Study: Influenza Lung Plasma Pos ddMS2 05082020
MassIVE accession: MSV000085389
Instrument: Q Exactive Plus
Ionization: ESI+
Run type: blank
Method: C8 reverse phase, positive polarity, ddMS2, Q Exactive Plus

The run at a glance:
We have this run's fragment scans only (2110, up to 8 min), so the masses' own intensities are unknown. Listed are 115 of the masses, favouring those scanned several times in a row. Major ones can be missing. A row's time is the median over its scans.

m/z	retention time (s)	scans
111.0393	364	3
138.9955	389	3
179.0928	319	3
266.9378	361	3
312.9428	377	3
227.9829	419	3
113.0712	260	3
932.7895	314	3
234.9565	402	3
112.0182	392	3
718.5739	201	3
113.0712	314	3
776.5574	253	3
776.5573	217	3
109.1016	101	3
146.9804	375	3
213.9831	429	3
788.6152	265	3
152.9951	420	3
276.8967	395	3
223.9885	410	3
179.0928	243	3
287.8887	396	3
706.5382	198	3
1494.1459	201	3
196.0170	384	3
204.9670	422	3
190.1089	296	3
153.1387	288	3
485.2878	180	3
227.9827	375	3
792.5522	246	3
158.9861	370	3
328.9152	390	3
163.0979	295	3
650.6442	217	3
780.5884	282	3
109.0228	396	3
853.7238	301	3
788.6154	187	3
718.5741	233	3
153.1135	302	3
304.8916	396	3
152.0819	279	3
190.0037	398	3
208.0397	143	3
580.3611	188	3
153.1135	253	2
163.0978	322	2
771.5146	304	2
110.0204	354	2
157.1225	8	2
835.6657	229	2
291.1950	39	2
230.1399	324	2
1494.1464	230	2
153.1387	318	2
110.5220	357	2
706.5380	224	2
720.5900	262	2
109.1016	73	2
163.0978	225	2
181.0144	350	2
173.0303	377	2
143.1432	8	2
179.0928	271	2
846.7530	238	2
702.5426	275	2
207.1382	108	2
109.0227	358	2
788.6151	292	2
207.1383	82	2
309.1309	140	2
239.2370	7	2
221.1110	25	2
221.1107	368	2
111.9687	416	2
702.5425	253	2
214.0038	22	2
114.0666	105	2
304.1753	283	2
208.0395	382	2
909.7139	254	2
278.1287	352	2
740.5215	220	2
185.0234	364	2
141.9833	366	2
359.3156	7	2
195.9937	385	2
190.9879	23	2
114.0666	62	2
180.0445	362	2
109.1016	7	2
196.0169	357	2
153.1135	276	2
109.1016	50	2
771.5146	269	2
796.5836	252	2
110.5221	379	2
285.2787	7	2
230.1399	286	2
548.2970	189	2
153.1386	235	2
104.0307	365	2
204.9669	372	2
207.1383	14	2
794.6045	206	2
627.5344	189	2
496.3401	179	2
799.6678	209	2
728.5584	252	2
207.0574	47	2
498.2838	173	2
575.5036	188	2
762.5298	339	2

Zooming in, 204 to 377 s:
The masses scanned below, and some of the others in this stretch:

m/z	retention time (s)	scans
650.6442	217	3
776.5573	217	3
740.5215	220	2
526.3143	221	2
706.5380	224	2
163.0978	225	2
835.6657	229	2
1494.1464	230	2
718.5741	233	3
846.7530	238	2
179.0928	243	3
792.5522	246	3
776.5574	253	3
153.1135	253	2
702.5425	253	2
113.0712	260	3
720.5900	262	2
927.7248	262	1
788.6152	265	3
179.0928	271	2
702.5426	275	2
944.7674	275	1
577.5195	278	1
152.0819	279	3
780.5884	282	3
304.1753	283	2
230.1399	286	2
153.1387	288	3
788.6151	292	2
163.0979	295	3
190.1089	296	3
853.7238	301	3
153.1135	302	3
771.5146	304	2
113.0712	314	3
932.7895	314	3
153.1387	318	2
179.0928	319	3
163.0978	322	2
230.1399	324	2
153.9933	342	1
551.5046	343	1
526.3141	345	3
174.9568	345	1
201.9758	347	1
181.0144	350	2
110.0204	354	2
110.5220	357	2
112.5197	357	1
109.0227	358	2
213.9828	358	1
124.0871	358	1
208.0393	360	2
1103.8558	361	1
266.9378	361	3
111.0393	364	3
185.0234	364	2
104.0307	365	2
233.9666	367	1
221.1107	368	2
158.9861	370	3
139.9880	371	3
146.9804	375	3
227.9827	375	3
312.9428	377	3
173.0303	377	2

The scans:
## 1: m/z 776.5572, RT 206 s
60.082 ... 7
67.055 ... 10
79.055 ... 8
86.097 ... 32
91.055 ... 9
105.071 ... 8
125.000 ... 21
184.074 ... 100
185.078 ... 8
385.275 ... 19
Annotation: Fragment formulas: 385.275 C18H42O6P+, 184.074 C5H15NO4P+, 125.000 C2H6O4P+, 86.097 C5H12N+. Tentative composition C45H79NO7P+. Estimated probability 0.85. Class: Glycerophospholipids.

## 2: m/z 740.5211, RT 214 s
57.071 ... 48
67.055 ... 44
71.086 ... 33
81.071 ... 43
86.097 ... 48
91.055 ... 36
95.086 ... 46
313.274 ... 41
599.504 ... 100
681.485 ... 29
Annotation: Precursor loses C2H8NO4P to 599.504. Peaks explained: 86.097 C5H12N+, 57.071 C4H9+. Tentative composition C41H75NO8P+. Estimated probability 0.84. Class: Glycerophospholipids.

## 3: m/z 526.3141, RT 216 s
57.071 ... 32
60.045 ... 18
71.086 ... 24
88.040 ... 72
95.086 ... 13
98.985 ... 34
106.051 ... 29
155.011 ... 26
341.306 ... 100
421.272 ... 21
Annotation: Fragment formulas: 155.011 C3H8O5P+, 106.051 C3H8NO3+, 98.985 H4O4P+, 88.040 C3H6NO2+, 71.086 C5H11+, 57.071 C4H9+. Composition C24H49NO9P+; not identified further. Estimated probability 1.00. Class: Glycerophospholipids.

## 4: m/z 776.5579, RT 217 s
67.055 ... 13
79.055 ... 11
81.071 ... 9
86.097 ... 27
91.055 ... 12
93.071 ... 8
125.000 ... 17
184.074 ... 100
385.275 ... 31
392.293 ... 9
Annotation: Assigned ions: 385.275 C18H42O6P+, 184.074 C5H15NO4P+, 86.097 C5H12N+. Tentative composition C45H79NO7P+. Estimated probability 0.85. Class: Glycerophospholipids.

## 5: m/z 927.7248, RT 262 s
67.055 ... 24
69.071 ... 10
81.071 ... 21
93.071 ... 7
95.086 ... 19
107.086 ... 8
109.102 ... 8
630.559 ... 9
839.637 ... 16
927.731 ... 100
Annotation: Low-mass fragments fit 107.086 C8H11+, 95.086 C7H11+, 81.071 C6H9+, 69.071 C5H9+, 67.055 C5H7+. Formula: undetermined. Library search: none.

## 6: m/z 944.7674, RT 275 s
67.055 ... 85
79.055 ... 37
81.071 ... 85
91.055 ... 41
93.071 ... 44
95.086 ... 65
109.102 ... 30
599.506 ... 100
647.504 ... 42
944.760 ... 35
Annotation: Peaks explained: 599.506 C39H67O4+, 67.055 C5H7+. Level 3: TG 58:10 | C61H98O6 | [M+NH4]+.

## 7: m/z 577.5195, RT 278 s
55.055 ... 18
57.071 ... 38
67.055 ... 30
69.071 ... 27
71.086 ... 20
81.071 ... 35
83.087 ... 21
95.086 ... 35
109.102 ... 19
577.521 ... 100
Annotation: Peaks explained: 95.086 C7H11+, 81.071 C6H9+, 67.055 C5H7+, 57.071 C4H9+. Composition C37H69O4+; not identified further. Estimated probability 1.00. Class: Glycerolipids.

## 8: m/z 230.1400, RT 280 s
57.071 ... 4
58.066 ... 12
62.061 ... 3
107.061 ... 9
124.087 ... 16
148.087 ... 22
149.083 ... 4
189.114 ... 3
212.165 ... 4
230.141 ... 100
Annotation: Assigned ions: 148.087 C8H10N3+, 124.087 C6H10N3+, 107.061 C6H7N2+, 58.066 C3H8N+. Tentative composition C12H16N5+. Estimated probability 0.69.

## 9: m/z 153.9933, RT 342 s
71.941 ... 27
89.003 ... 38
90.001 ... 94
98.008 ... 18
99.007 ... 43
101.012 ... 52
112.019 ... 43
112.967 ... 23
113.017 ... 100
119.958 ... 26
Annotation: Reads as inorganic or metal-containing ion. A better scan would help confirm this. Estimated probability 0.74.

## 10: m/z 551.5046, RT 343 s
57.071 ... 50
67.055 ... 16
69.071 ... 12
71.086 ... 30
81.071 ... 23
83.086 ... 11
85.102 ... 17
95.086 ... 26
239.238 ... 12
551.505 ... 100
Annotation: Fragment formulas: 71.086 C5H11+, 57.071 C4H9+. Tentative composition C35H67O4+.

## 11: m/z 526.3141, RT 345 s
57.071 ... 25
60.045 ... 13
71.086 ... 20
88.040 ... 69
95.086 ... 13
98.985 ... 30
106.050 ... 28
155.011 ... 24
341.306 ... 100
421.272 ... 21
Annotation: Peaks explained: 155.011 C3H8O5P+, 106.050 C3H8NO3+, 98.985 H4O4P+, 88.040 C3H6NO2+, 71.086 C5H11+, 57.071 C4H9+. Composition C24H49NO9P+; not identified further. Estimated probability 1.00. Class: Glycerophospholipids.

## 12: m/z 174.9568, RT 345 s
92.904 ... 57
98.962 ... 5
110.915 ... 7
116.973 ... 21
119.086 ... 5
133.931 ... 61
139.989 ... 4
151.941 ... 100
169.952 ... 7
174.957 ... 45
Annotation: Reads as inorganic or metal-containing ion. Estimated probability 0.80.

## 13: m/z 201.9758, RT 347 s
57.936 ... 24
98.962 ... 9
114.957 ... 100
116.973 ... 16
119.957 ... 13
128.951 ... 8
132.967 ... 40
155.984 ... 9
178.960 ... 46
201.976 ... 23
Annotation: Reads as inorganic or metal-containing ion. Estimated probability 0.80.

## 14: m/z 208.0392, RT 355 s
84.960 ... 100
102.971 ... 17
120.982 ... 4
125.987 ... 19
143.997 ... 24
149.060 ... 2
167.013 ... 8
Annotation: Likely calcium adduct ion: CaC7H10N3O2+. Estimated probability 0.80.

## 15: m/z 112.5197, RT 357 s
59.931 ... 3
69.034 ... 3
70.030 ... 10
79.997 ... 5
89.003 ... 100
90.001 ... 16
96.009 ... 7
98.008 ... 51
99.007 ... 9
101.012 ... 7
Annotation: Formula: undetermined. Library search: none.

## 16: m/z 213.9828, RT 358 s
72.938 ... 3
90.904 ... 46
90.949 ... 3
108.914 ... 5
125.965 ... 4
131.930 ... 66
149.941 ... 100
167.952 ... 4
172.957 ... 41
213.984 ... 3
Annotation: Reads as inorganic or metal-containing ion. Estimated probability 0.80.

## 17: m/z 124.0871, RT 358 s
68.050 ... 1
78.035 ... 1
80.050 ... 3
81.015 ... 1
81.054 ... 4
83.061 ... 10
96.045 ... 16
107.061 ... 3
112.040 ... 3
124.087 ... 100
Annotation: Precursor loses NH3 to 107.061. Fragments: 107.061 C6H7N2+, 83.061 C4H7N2+, 80.050 C5H6N+, 78.035 C5H4N+, 68.050 C4H6N+. Composition C6H10N3+; not identified further.

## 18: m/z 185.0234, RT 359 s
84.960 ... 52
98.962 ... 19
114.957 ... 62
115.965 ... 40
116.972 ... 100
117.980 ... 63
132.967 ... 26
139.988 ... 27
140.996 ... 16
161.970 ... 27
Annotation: Reads as inorganic or metal-containing ion. Estimated probability 0.80.

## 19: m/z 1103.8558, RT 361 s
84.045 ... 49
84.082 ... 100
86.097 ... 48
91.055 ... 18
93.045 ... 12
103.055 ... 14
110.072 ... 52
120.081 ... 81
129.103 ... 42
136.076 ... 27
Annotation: Low-mass fragments fit 120.081 C8H10N+, 110.072 C5H8N3+, 86.097 C5H12N+, 84.082 C5H10N+, 84.045 C4H6NO+. Commonly read as 120.081 (phenylalanine immonium), 110.072 (histidine immonium), 86.097 (leucine or isoleucine immonium), though other structures fit. Formula: undetermined. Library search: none.

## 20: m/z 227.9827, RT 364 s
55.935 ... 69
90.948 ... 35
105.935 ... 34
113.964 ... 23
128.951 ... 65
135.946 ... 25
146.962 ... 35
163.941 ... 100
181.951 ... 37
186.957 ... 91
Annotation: Reads as inorganic or metal-containing ion. Estimated probability 0.80.

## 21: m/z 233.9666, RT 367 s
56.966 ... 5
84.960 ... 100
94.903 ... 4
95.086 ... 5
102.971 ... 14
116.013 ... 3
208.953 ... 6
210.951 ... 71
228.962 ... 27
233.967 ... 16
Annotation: Reads as inorganic or metal-containing ion. Estimated probability 0.80.

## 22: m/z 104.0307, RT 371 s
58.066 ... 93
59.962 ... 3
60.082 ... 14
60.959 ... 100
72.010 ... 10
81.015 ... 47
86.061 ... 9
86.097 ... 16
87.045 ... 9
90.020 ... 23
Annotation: Formula: undetermined. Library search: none.

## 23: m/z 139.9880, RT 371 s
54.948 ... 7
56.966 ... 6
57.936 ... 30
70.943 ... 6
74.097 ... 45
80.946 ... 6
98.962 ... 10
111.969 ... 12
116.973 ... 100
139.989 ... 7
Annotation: Reads as inorganic or metal-containing ion. Estimated probability 0.80.

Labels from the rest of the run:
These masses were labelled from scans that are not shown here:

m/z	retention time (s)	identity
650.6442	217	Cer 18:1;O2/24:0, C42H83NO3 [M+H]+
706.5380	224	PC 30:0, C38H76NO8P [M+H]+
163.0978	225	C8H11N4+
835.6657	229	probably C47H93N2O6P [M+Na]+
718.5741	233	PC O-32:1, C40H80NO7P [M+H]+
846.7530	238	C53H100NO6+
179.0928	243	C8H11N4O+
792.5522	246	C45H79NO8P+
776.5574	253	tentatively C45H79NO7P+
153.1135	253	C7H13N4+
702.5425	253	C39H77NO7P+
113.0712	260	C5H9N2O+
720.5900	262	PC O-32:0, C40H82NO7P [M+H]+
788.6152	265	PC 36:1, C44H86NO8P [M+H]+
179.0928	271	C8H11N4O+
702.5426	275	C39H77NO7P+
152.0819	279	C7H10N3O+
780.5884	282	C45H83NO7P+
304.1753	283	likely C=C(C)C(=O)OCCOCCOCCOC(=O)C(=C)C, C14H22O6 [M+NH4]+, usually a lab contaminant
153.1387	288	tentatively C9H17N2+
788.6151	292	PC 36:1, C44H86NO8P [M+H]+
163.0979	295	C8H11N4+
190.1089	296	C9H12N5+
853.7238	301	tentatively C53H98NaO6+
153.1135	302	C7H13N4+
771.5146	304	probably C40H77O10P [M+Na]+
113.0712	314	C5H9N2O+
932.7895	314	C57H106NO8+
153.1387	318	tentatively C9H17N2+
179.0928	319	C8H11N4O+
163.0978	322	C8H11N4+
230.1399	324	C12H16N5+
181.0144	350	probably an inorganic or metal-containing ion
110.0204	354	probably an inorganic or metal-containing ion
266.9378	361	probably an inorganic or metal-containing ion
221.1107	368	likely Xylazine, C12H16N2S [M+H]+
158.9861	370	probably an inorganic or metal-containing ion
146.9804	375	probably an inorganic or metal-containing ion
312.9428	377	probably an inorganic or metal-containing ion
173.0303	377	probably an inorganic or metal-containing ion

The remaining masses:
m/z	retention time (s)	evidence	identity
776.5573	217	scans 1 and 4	tentatively C45H79NO7P+
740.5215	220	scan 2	tentatively C41H75NO8P+
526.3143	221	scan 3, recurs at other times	C24H49NO9P+ (perhaps background, or a peak's tail)
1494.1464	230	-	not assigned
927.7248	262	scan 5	not assigned
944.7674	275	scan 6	TG 58:10, C61H98O6 [M+NH4]+
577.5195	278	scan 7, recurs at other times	C37H69O4+ (perhaps background, or a peak's tail)
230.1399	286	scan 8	tentatively C12H16N5+
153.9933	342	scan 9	probably an inorganic or metal-containing ion
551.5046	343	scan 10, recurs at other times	tentatively C35H67O4+ (perhaps background, or a peak's tail)
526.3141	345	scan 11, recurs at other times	C24H49NO9P+ (perhaps background, or a peak's tail)
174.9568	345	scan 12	probably an inorganic or metal-containing ion
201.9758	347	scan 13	probably an inorganic or metal-containing ion
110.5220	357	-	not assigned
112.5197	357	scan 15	not assigned
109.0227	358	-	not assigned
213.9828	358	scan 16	probably an inorganic or metal-containing ion
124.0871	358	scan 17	probably C6H10N3+
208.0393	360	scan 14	probably a calcium adduct ion
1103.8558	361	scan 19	not assigned
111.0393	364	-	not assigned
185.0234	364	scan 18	probably an inorganic or metal-containing ion
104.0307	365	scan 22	not assigned
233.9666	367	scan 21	probably an inorganic or metal-containing ion
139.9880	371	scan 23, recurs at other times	probably an inorganic or metal-containing ion (perhaps background, or a peak's tail)
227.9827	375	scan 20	probably an inorganic or metal-containing ion